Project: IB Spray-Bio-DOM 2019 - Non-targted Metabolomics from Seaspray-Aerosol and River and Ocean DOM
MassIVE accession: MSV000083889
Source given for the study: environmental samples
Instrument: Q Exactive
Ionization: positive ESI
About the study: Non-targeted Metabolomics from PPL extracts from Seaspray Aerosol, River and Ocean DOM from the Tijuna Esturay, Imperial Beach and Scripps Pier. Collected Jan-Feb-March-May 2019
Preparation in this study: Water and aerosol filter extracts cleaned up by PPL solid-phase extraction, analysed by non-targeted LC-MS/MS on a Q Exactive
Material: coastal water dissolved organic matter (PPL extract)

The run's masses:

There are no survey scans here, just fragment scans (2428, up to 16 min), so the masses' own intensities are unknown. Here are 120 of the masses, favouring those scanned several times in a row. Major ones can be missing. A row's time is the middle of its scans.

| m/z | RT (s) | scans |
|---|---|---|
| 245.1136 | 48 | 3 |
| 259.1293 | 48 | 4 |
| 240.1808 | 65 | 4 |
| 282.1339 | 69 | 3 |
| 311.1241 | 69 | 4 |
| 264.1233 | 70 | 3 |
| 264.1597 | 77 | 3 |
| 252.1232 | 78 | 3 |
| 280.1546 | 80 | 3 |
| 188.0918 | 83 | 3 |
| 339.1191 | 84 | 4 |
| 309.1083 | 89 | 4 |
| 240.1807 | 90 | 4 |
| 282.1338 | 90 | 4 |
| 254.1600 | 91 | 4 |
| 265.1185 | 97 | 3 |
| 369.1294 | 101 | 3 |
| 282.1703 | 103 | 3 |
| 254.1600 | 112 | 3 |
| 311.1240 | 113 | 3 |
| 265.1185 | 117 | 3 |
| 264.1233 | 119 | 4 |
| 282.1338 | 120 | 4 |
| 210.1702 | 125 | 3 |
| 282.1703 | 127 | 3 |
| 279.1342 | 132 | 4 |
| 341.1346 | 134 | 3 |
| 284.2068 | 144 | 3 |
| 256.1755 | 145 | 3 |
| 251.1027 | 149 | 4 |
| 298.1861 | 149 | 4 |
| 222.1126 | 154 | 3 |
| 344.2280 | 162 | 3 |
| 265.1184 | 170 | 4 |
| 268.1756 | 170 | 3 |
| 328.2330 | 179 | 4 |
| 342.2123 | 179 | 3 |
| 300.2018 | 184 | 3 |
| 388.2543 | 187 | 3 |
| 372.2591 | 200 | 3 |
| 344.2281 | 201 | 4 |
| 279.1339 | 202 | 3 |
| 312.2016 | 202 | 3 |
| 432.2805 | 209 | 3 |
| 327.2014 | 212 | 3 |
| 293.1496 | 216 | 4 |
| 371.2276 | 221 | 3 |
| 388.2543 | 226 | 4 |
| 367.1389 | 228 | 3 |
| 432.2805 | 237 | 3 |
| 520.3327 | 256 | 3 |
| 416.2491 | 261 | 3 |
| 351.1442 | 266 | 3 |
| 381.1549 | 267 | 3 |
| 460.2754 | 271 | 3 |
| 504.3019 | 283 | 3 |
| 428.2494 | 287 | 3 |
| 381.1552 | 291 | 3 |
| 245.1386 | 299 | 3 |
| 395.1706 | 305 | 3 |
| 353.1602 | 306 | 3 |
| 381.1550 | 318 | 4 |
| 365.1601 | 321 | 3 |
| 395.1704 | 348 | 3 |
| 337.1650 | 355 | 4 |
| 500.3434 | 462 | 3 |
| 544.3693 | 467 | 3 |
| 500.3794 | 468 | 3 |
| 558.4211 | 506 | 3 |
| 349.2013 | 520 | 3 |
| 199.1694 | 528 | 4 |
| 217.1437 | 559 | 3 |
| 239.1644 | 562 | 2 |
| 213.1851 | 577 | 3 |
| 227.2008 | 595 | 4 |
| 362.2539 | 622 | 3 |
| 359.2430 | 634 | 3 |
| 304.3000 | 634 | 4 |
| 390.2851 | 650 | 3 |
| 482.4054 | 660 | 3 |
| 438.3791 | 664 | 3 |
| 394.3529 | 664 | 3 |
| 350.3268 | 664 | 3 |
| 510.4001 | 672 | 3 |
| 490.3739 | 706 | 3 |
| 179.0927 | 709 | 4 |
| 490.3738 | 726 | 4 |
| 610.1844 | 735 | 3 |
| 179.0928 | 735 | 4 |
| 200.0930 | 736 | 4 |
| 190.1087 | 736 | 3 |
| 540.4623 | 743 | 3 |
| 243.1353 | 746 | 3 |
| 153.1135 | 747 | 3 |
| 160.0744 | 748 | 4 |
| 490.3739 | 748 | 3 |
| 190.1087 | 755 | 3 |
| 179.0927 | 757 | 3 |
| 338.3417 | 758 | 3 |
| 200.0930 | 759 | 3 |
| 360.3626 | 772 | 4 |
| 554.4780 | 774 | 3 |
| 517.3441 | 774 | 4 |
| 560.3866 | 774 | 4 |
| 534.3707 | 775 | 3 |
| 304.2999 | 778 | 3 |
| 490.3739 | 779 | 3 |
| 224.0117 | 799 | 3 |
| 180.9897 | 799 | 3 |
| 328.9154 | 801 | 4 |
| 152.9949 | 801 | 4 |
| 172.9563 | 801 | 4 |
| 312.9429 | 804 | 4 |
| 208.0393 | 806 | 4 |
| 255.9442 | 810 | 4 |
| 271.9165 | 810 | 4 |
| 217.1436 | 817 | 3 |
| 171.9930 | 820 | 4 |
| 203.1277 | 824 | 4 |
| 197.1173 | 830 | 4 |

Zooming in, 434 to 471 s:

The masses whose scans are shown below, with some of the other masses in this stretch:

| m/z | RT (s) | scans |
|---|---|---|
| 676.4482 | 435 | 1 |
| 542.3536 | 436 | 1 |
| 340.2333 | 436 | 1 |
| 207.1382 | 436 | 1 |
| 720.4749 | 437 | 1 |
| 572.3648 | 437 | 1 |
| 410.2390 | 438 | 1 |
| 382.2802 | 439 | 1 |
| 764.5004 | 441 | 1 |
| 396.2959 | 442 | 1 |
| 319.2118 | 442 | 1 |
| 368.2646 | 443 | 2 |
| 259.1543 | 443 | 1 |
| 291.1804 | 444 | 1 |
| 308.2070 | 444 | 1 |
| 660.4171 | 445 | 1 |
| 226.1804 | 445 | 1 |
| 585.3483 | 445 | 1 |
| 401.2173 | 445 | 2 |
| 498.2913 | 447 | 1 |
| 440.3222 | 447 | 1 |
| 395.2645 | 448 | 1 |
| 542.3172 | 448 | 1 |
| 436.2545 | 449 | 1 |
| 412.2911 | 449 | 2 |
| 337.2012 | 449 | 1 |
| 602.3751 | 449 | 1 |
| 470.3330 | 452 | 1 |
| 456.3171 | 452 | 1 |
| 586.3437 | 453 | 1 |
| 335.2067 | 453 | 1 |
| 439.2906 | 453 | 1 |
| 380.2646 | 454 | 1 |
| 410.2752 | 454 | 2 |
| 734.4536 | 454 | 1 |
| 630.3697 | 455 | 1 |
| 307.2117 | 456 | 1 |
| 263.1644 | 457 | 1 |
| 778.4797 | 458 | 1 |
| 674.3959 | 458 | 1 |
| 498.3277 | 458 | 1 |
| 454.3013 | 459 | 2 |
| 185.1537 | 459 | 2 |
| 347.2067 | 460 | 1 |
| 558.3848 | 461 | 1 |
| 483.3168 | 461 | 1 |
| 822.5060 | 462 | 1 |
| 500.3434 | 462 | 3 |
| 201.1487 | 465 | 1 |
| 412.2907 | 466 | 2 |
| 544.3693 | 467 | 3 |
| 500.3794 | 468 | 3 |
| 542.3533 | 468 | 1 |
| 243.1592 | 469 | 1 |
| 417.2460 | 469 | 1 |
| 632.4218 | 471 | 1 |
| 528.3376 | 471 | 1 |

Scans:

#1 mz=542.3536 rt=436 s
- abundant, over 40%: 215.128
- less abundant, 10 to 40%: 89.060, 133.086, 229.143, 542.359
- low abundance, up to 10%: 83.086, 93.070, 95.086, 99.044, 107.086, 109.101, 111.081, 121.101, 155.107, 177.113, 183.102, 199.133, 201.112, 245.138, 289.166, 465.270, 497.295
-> C25H52NO11+; most likely C25H48O11 as [M+NH4]+. No structure assigned.
Fragment ions:
  m/z 89.060 C4H9O2+
  m/z 99.044 C5H7O2+
  m/z 199.133 C11H19O3+
  m/z 201.112 C10H17O4+
  m/z 215.128 C11H19O4+
  m/z 229.143 C12H21O4+
  m/z 542.359 precursor

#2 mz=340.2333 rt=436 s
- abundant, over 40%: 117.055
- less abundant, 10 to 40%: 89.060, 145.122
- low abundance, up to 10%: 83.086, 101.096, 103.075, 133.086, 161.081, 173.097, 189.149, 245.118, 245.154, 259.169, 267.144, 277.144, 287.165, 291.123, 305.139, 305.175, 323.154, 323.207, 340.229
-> [M+NH4]+ of C15H30O7, probably CCCCOCCOCCOCCOCCOCC(=O)OC.
Fragment ions:
  m/z 89.060 C4H9O2+
  m/z 101.096 C6H13O+ from *CCOCCCC
  m/z 103.075 C5H11O2+
  m/z 117.055 C5H9O3+ from *CCOCC(=O)OC
  m/z 145.122 C8H17O2+ from *CCOCCOCCCC
  m/z 161.081 C7H13O4+ from *CCOCCOCC(=O)OC
  m/z 189.149 C10H21O3+ from *CCOCCOCCOCCCC
  m/z 267.144 C11H23O7+ from *OCCOCCOCCOCCOCC(=O)OC
  m/z 340.229 precursor
Chance of each structure for C15H30O7 [M+NH4]+:
  CCCCOCCOCCOCCOCCOCC(=O)OC: 73%
  none of these: 27%

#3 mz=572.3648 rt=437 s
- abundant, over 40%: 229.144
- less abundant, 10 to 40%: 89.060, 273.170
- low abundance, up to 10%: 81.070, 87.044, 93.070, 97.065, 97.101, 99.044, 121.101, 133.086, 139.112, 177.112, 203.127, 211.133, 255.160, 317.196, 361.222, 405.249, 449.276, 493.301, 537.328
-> Tentatively O=C(CCCCCCCCC(=O)OCCOCCOCCOCCO)OCCOCCOCCOCCO (C26H50O12, [M+NH4]+).
Fragment ions:
  m/z 89.060 C4H9O2+
  m/z 121.101 C9H13+
  m/z 139.112 C9H15O+
  m/z 229.144 C12H21O4+
  m/z 273.170 C14H25O5+
  m/z 537.328 C26H49O11+ (loss of H2O + NH3)
Chance of each structure for C26H50O12 [M+NH4]+:
  O=C(CCCCCCCCC(=O)OCCOCCOCCOCCO)OCCOCCOCCOCCO: 67%
  none of these: 33%

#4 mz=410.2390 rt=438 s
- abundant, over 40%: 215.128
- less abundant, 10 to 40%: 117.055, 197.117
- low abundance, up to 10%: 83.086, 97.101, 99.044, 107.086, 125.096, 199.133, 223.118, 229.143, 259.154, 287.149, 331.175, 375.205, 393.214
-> C18H36NO9+; most likely C18H32O9 as [M+NH4]+. No structure assigned.
Fragment ions:
  m/z 117.055 C5H9O3+
  m/z 125.096 C8H13O+
  m/z 197.117 C11H17O3+
  m/z 199.133 C11H19O3+
  m/z 215.128 C11H19O4+
  m/z 229.143 C12H21O4+

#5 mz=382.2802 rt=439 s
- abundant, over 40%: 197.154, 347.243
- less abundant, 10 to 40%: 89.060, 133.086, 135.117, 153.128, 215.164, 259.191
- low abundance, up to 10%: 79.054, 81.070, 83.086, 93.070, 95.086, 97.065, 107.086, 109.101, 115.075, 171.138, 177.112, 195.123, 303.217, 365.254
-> [M+NH4]+ of C18H36O7; a weak lead is O=C(CCCCCCCCCO)OCCOCCOCCOCCO or something close to it.
Fragment ions:
  m/z 81.070 C6H9+
  m/z 89.060 C4H9O2+
  m/z 93.070 C7H9+
  m/z 95.086 C7H11+
  m/z 97.065 C6H9O+
  m/z 107.086 C8H11+
  m/z 115.075 C6H11O2+
  m/z 135.117 C10H15+
  m/z 153.128 C10H17O+
  m/z 171.138 C10H19O2+
  m/z 195.123 C8H19O5+
  m/z 197.154 C12H21O2+
  m/z 303.217 C16H31O5+
  m/z 347.243 C18H35O6+ (loss of H2O + NH3)
  m/z 365.254 C18H37O7+ (loss of NH3)
Chance of each structure for C18H36O7 [M+NH4]+:
  O=C(CCCCCCCCCO)OCCOCCOCCOCCO: 37%
  none of these: 63%

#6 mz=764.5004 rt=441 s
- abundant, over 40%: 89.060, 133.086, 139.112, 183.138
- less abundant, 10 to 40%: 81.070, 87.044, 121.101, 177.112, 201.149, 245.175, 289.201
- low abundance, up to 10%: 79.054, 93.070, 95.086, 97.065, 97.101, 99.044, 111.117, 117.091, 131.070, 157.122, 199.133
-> C35H74NO16+; most likely C35H70O16 as [M+NH4]+. No structure assigned.
Fragment ions:
  m/z 79.054 C6H7+
  m/z 81.070 C6H9+
  m/z 87.044 C4H7O2+
  m/z 89.060 C4H9O2+
  m/z 93.070 C7H9+
  m/z 95.086 C7H11+
  m/z 97.065 C6H9O+
  m/z 97.101 C7H13+
  m/z 99.044 C5H7O2+
  m/z 117.091 C6H13O2+
  m/z 121.101 C9H13+
  m/z 131.070 C6H11O3+
  m/z 139.112 C9H15O+
  m/z 157.122 C9H17O2+
  m/z 177.112 C8H17O4+
  m/z 183.138 C11H19O2+
  m/z 199.133 C11H19O3+
  m/z 201.149 C11H21O3+
  m/z 245.175 C13H25O4+
  m/z 289.201 C15H29O5+

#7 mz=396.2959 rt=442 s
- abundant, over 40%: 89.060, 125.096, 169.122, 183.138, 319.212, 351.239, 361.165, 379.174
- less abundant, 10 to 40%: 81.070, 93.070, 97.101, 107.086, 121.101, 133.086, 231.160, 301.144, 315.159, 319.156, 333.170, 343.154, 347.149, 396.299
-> C19H42NO7+; most likely C19H38O7 as [M+NH4]+. No structure assigned.
Fragment ions:
  m/z 81.070 C6H9+
  m/z 89.060 C4H9O2+
  m/z 93.070 C7H9+
  m/z 97.101 C7H13+
  m/z 107.086 C8H11+
  m/z 121.101 C9H13+
  m/z 125.096 C8H13O+
  m/z 169.122 C10H17O2+
  m/z 183.138 C11H19O2+
  m/z 319.212 C16H31O6+
  m/z 351.239 C17H35O7+ (loss of C2H7N)
  m/z 396.299 precursor

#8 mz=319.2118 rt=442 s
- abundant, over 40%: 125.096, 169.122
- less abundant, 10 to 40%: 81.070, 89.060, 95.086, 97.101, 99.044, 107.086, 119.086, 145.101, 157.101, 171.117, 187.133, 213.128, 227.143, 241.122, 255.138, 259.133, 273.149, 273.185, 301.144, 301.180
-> C16H31O6+; most likely C16H30O6 as [M+H]+. No structure assigned. Class: Fatty Acyls. This scan alone may not settle the call.
Fragment ions:
  m/z 81.070 C6H9+
  m/z 89.060 C4H9O2+
  m/z 95.086 C7H11+
  m/z 97.101 C7H13+
  m/z 99.044 C5H7O2+
  m/z 107.086 C8H11+
  m/z 119.086 C9H11+
  m/z 125.096 C8H13O+
  m/z 145.101 C11H13+
  m/z 157.101 C12H13+
  m/z 169.122 C10H17O2+
  m/z 171.117 C13H15+
  m/z 187.133 C10H19O3+
Chance of each structure for C16H30O6 [M+H]+:
  bis(3-hydroxy-2,2-dimethylpropyl) hexanedioate, CC(C)(CO)COC(=O)CCCCC(=O)OCC(C)(C)CO: 19%
  bis(5-hydroxypentyl) hexanedioate, O=C(CCCCC(=O)OCCCCCO)OCCCCCO: 5%
  none of these: 76%

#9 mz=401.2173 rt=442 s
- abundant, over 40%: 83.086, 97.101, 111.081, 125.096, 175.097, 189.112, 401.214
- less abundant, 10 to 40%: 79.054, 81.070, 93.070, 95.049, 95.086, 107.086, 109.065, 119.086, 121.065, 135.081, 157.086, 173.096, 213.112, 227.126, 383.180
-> Formula candidates: C20H33O8+, score 0.84. If C20H33O8+: assigned ions: 213.112 C11H17O4+, 189.112 C9H17O4+, 175.097 C8H15O4+, 173.096 C12H13O+, 157.086 C8H13O3+, 135.081 C9H11O+, 125.096 C8H13O+, 121.065 C8H9O+, 119.086 C9H11+, 111.081 C7H11O+, 109.065 C7H9O+, 107.086 C8H11+, 97.101 C7H13+, 95.086 C7H11+, 95.049 C6H7O+, 93.070 C7H9+, 83.086 C6H11+, 81.070 C6H9+, 79.054 C6H7+. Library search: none.

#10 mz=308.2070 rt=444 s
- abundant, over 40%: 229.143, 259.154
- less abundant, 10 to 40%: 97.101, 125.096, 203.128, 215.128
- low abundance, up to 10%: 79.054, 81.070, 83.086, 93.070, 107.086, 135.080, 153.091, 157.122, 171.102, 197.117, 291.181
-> C14H30NO6+; most likely C14H26O6 as [M+NH4]+. No structure assigned.
Fragment ions:
  m/z 97.101 C7H13+
  m/z 107.086 C8H11+
  m/z 125.096 C8H13O+
  m/z 135.080 C9H11O+
  m/z 153.091 C9H13O2+
  m/z 203.128 C10H19O4+
  m/z 215.128 C11H19O4+
  m/z 229.143 C12H21O4+
  m/z 259.154 C13H23O5+
Chance of each structure for C14H26O6 [M+NH4]+:
  10-[2-(2-hydroxyethoxy)ethoxy]-10-oxodecanoic acid, O=C(O)CCCCCCCCC(=O)OCCOCCO: 12%
  COC(=O)CCCCCCCC(=O)OCCOCCO (in silico): 7%
  none of these: 81%

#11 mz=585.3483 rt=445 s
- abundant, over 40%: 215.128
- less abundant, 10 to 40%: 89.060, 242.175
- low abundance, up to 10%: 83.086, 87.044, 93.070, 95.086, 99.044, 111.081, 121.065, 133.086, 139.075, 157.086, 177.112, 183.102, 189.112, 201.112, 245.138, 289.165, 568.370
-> [M+H]+ of C27H52O13, probably C#CCOCCOCCOCCOCCOCCOCCOCCOCCOCCOCCOCCOCCO.
Fragment ions:
  m/z 83.086 C6H11+
  m/z 89.060 C4H9O2+ from *CCOCCO
  m/z 111.081 C7H11O+
  m/z 183.102 C10H15O3+
  m/z 201.112 C10H17O4+ from *COCCOCCOCCOCC#C
  m/z 215.128 C11H19O4+ from *CCOCCOCCOCCOCC#C
Chance of each structure for C27H52O13 [M+H]+:
  C#CCOCCOCCOCCOCCOCCOCCOCCOCCOCCOCCOCCOCCO: 72%
  none of these: 28%

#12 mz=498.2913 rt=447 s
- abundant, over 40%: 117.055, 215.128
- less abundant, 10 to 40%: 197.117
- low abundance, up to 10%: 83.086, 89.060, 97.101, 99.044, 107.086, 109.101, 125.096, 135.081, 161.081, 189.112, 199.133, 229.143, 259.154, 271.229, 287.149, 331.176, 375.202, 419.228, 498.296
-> C22H44NO11+; most likely C22H40O11 as [M+NH4]+. No structure assigned. Class: Carboxylic acids and derivatives.
Fragment ions:
  m/z 97.101 C7H13+
  m/z 117.055 C5H9O3+
  m/z 125.096 C8H13O+
  m/z 161.081 C7H13O4+
  m/z 197.117 C11H17O3+
  m/z 199.133 C11H19O3+
  m/z 215.128 C11H19O4+
  m/z 259.154 C13H23O5+
  m/z 498.296 precursor

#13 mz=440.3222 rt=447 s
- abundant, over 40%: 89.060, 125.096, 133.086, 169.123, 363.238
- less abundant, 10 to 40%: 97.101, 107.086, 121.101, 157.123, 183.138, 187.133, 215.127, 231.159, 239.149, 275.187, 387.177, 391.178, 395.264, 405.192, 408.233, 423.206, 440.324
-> Best ion formula, uncertain: C21H46NO8+.
Fragment ions:
  m/z 89.060 C4H9O2+
  m/z 97.101 C7H13+
  m/z 107.086 C8H11+
  m/z 121.101 C9H13+
  m/z 125.096 C8H13O+
  m/z 157.123 C9H17O2+
  m/z 169.123 C10H17O2+
  m/z 183.138 C11H19O2+
  m/z 187.133 C10H19O3+
  m/z 215.127 C11H19O4+
  m/z 231.159 C12H23O4+
  m/z 239.149 C10H23O6+
  m/z 363.238 C18H35O7+
  m/z 395.264 C19H39O8+ (loss of C2H7N)
  m/z 440.324 precursor

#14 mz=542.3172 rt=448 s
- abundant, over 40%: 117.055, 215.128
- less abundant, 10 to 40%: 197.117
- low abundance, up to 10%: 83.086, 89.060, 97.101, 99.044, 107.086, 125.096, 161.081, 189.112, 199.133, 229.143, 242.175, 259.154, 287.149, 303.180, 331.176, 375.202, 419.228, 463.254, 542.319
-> C24H48NO12+; most likely C24H44O12 as [M+NH4]+. No structure assigned. Class: Carboxylic acids and derivatives.
Fragment ions:
  m/z 97.101 C7H13+
  m/z 117.055 C5H9O3+
  m/z 125.096 C8H13O+
  m/z 161.081 C7H13O4+
  m/z 197.117 C11H17O3+
  m/z 199.133 C11H19O3+
  m/z 215.128 C11H19O4+
  m/z 259.154 C13H23O5+
  m/z 542.319 precursor

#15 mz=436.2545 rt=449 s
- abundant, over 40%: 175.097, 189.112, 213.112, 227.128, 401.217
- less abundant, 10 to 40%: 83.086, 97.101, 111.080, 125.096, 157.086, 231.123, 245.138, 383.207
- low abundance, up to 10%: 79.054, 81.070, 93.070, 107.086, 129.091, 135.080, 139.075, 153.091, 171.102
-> Best ion formula, uncertain: C20H38NO9+.
Fragment ions:
  m/z 83.086 C6H11+
  m/z 97.101 C7H13+
  m/z 107.086 C8H11+
  m/z 111.080 C7H11O+
  m/z 125.096 C8H13O+
  m/z 129.091 C7H13O2+
  m/z 135.080 C9H11O+
  m/z 139.075 C8H11O2+
  m/z 153.091 C9H13O2+
  m/z 157.086 C8H13O3+
  m/z 171.102 C9H15O3+
  m/z 175.097 C8H15O4+
  m/z 189.112 C9H17O4+
  m/z 213.112 C11H17O4+
  m/z 227.128 C12H19O4+
  m/z 231.123 C11H19O5+
  m/z 245.138 C12H21O5+
  m/z 383.207 C20H31O7+ (loss of 2 H2O + NH3)
  m/z 401.217 C20H33O8+ (loss of H2O + NH3)

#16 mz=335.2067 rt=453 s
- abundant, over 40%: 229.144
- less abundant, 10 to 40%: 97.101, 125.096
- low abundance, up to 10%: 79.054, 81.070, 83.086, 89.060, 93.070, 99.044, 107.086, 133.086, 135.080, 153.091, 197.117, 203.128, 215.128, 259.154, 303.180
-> [M+H]+ of C16H30O7; a weak lead is O=C(O)CCCCCCCCC(=O)OCCOCCOCCO or something close to it.
Fragment ions:
  m/z 97.101 C7H13+
  m/z 125.096 C8H13O+
  m/z 215.128 C11H19O4+
  m/z 229.144 C12H21O4+
  m/z 303.180 C15H27O6+ (loss of CH4O)
Chance of each structure for C16H30O7 [M+H]+:
  O=C(O)CCCCCCCCC(=O)OCCOCCOCCO: 37%
  COC(=O)CCCCCCCC(=O)OCCOCCOCCO (in silico): 6%
  none of these: 57%

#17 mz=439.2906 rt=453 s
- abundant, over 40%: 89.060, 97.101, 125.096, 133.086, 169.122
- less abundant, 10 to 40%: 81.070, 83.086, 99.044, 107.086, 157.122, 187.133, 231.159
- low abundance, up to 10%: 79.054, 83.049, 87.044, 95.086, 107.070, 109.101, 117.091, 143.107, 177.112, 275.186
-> Best ion formula, uncertain: C21H43O9+. This ion alone may not settle the call.
Fragment ions:
  m/z 79.054 C6H7+
  m/z 81.070 C6H9+
  m/z 83.086 C6H11+
  m/z 87.044 C4H7O2+
  m/z 89.060 C4H9O2+
  m/z 97.101 C7H13+
  m/z 99.044 C5H7O2+
  m/z 107.086 C8H11+
  m/z 125.096 C8H13O+
  m/z 143.107 C8H15O2+
  m/z 157.122 C9H17O2+
  m/z 169.122 C10H17O2+
  m/z 177.112 C8H17O4+
  m/z 187.133 C10H19O3+
  m/z 231.159 C12H23O4+
  m/z 275.186 C14H27O5+

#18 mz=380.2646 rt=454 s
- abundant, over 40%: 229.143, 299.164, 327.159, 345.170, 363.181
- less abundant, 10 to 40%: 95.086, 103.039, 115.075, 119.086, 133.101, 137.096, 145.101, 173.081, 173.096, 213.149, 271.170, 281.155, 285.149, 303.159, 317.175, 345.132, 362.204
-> By mass alone: 173.081 C8H13O4+, 145.101 C11H13+, 137.096 C9H13O+, 119.086 C9H11+, 115.075 C6H11O2+, 103.039 C4H7O3+, 95.086 C7H11+. No formula scored well. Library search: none.

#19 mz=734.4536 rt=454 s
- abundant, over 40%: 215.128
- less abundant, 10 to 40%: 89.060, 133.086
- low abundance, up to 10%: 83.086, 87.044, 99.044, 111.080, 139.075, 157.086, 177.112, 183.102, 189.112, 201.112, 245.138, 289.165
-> C33H68NO16+; most likely C33H64O16 as [M+NH4]+. No structure assigned.
Fragment ions:
  m/z 83.086 C6H11+
  m/z 89.060 C4H9O2+
  m/z 111.080 C7H11O+
  m/z 183.102 C10H15O3+
  m/z 201.112 C10H17O4+
  m/z 215.128 C11H19O4+

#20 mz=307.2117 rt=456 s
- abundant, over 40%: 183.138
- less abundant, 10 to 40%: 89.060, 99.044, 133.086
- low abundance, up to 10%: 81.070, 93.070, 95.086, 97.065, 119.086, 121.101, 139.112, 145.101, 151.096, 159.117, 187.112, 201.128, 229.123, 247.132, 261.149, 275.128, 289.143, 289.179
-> C15H31O6+; most likely C15H30O6 as [M+H]+. No structure assigned. Much of the strong signal is not assigned to this ion.

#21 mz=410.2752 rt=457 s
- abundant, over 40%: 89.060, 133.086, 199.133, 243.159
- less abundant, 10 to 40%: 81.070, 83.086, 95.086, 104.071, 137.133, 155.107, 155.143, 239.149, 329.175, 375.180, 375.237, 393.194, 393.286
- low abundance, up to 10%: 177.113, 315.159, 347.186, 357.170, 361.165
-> C19H40NO8+; most likely C19H36O8 as [M+NH4]+. No structure assigned.
Fragment ions:
  m/z 81.070 C6H9+
  m/z 83.086 C6H11+
  m/z 89.060 C4H9O2+
  m/z 95.086 C7H11+
  m/z 137.133 C10H17+
  m/z 155.107 C9H15O2+
  m/z 155.143 C10H19O+
  m/z 177.113 C8H17O4+
  m/z 199.133 C11H19O3+
  m/z 239.149 C10H23O6+

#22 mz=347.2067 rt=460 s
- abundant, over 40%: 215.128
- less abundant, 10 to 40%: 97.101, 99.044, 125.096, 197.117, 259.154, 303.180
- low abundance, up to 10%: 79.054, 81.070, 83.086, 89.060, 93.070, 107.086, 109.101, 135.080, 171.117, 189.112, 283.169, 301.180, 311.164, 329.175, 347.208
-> [M+H]+ of C17H30O7; a weak lead is 1,4,7,10,13-pentaoxacyclodocosane-14,22-dione, O=C1CCCCCCCC(=O)OCCOCCOCCOCCO1 or something close to it.
Fragment ions:
  m/z 79.054 C6H7+
  m/z 81.070 C6H9+
  m/z 83.086 C6H11+
  m/z 89.060 C4H9O2+
  m/z 93.070 C7H9+
  m/z 97.101 C7H13+
  m/z 99.044 C5H7O2+
  m/z 107.086 C8H11+
  m/z 109.101 C8H13+
  m/z 125.096 C8H13O+
  m/z 135.080 C9H11O+
  m/z 197.117 C11H17O3+
  m/z 215.128 C11H19O4+
  m/z 259.154 C13H23O5+ (loss of C4H8O2)
  m/z 303.180 C15H27O6+ (loss of C2H4O)
  m/z 347.208 precursor
Chance of each structure:
  1,4,7,10,13-pentaoxacyclodocosane-14,22-dione, O=C1CCCCCCCC(=O)OCCOCCOCCOCCO1 as [M+H]+: 14%
  bis[2-(2-hydroxyethoxy)ethyl] nonanedioate, O=C(CCCCCCCC(=O)OCCOCCO)OCCOCCO as [M+H-H2O]+: 6%
  none of these: 80%

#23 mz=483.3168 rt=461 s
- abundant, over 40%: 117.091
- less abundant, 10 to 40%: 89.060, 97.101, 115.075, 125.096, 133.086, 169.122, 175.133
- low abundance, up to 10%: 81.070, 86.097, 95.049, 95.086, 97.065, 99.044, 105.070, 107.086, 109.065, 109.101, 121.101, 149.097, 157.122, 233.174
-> Best ion formula, uncertain: C23H47O10+. This ion alone may not settle the call.
Fragment ions:
  m/z 81.070 C6H9+
  m/z 89.060 C4H9O2+
  m/z 95.049 C6H7O+
  m/z 95.086 C7H11+
  m/z 97.065 C6H9O+
  m/z 97.101 C7H13+
  m/z 99.044 C5H7O2+
  m/z 105.070 C8H9+
  m/z 107.086 C8H11+
  m/z 109.065 C7H9O+
  m/z 109.101 C8H13+
  m/z 115.075 C6H11O2+
  m/z 117.091 C6H13O2+
  m/z 121.101 C9H13+
  m/z 125.096 C8H13O+
  m/z 149.097 C10H13O+
  m/z 157.122 C9H17O2+
  m/z 169.122 C10H17O2+
  m/z 175.133 C9H19O3+
  m/z 233.174 C12H25O4+

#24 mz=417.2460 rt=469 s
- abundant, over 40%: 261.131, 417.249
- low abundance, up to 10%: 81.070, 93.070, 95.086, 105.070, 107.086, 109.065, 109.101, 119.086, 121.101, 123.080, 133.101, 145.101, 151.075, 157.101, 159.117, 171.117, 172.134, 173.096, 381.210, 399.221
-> C19H38NaO8+; most likely C19H38O8 as [M+Na]+. No structure assigned. This ion alone may not settle the call.
Fragment ions:
  m/z 261.131 C10H22NaO6+
  m/z 417.249 precursor

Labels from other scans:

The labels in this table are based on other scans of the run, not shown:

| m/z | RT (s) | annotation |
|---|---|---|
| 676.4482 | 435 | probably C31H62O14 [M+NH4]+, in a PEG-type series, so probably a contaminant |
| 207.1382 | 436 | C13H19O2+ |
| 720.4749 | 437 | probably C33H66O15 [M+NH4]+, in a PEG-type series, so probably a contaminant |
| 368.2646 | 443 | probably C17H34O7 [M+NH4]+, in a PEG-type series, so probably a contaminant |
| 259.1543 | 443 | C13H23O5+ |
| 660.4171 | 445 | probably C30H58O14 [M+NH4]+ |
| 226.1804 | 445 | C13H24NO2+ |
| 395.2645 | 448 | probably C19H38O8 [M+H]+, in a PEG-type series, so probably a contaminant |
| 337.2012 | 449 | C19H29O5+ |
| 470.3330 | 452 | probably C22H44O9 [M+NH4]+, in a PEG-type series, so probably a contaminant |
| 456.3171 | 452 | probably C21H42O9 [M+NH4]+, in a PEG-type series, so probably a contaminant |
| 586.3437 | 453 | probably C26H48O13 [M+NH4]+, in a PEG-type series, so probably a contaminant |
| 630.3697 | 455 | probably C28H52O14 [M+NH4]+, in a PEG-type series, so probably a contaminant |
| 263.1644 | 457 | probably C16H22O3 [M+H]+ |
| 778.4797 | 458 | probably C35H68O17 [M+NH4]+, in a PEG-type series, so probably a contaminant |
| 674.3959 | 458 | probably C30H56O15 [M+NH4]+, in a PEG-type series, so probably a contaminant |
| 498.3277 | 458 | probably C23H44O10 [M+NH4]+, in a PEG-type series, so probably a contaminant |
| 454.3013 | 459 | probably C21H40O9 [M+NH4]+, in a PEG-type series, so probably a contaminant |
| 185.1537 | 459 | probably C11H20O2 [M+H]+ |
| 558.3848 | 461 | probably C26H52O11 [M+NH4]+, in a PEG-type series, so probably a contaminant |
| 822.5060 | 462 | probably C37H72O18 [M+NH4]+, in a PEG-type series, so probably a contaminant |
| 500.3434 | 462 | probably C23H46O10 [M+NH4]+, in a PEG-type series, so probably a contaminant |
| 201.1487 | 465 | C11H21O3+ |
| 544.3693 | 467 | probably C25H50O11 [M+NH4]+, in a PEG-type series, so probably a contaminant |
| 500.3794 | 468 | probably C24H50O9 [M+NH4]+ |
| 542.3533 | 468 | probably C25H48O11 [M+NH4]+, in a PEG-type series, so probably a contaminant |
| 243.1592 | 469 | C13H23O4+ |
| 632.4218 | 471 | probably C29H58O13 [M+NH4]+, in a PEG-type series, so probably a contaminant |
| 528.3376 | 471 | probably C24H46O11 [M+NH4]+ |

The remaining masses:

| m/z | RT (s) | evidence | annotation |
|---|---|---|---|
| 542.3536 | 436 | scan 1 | probably C25H48O11 [M+NH4]+, in a PEG-type series, so probably a contaminant |
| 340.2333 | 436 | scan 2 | likely CCCCOCCOCCOCCOCCOCC(=O)OC, C15H30O7 [M+NH4]+, usually a lab contaminant |
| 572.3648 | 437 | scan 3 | tentatively O=C(CCCCCCCCC(=O)OCCOCCOCCOCCO)OCCOCCOCCOCCO, C26H50O12 [M+NH4]+, usually a lab contaminant |
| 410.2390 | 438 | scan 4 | probably C18H32O9 [M+NH4]+ |
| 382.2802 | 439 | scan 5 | tentatively O=C(CCCCCCCCCO)OCCOCCOCCOCCO or an isomer, C18H36O7 [M+NH4]+, usually a lab contaminant |
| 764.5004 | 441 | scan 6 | probably C35H70O16 [M+NH4]+, in a PEG-type series, so probably a contaminant |
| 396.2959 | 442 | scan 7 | probably C19H38O7 [M+NH4]+ |
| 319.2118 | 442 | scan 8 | probably C16H30O6 [M+H]+ |
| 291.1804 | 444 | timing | probably [M+H]+ of the molecule that gives 308.2070 (C14H26O6) |
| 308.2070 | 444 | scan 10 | probably C14H26O6 [M+NH4]+ |
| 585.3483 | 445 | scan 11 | likely C#CCOCCOCCOCCOCCOCCOCCOCCOCCOCCOCCOCCOCCO, C27H52O13 [M+H]+, usually a lab contaminant |
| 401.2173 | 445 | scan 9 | unassigned |
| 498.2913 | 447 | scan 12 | probably C22H40O11 [M+NH4]+, in a PEG-type series, so probably a contaminant |
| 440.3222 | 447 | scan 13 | tentatively C21H46NO8+ |
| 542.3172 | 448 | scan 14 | probably C24H44O12 [M+NH4]+, in a PEG-type series, so probably a contaminant |
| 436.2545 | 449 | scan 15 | tentatively C20H38NO9+ |
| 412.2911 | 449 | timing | probably [M+NH4]+ of the molecule that gives 395.2645 (C19H38O8), in a PEG-type series, so probably a contaminant |
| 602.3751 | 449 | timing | probably [M+NH4]+ of the molecule that gives 585.3483 (likely C#CCOCCOCCOCCOCCOCCOCCOCCOCCOCCOCCOCCOCCO), usually a lab contaminant |
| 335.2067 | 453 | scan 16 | tentatively O=C(O)CCCCCCCCC(=O)OCCOCCOCCO or an isomer, C16H30O7 [M+H]+, usually a lab contaminant |
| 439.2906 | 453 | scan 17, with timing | probably [M+H]+ of the molecule that gives 456.3171 (C21H42O9), in a PEG-type series, so probably a contaminant |
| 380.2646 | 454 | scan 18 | unassigned |
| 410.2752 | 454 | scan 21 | probably C19H36O8 [M+NH4]+, in a PEG-type series, so probably a contaminant |
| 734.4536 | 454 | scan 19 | probably C33H64O16 [M+NH4]+, in a PEG-type series, so probably a contaminant |
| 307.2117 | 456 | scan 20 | probably C15H30O6 [M+H]+ (the spectrum may be mixed), in a PEG-type series, so probably a contaminant |
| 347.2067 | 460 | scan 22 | tentatively 1,4,7,10,13-pentaoxacyclodocosane-14,22-dione or an isomer, C17H30O7 [M+H]+, usually a lab contaminant |
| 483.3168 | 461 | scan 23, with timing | probably [M+H]+ of the molecule that gives 500.3434 (C23H46O10), in a PEG-type series, so probably a contaminant |
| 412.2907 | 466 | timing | probably [M+NH4]+ of the molecule that gives 417.2460 (C19H38O8) |
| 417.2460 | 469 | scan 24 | probably C19H38O8 [M+Na]+ |

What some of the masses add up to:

- At 444 s, 2 masses probably come from one molecule, C14H26O6: 308.2070 [M+NH4]+ and 291.1804 [M+H]+.
- At 445 s, 2 masses probably come from one molecule, likely C#CCOCCOCCOCCOCCOCCOCCOCCOCCOCCOCCOCCOCCO (C27H52O13), usually a lab contaminant: 585.3483 [M+H]+ and 602.3751 [M+NH4]+.
- At 448 s, 2 masses probably come from one molecule, C19H38O8, in a PEG-type series, so probably a contaminant: 395.2645 [M+H]+ and 412.2911 [M+NH4]+.
- At 452 s, 2 masses probably come from one molecule, C21H42O9, in a PEG-type series, so probably a contaminant: 456.3171 [M+NH4]+ and 439.2906 [M+H]+.
- At 462 s, 2 masses probably come from one molecule, C23H46O10, in a PEG-type series, so probably a contaminant: 500.3434 [M+NH4]+ and 483.3168 [M+H]+.
- At 469 s, 2 masses probably come from one molecule, C19H38O8: 417.2460 [M+Na]+ and 412.2907 [M+NH4]+.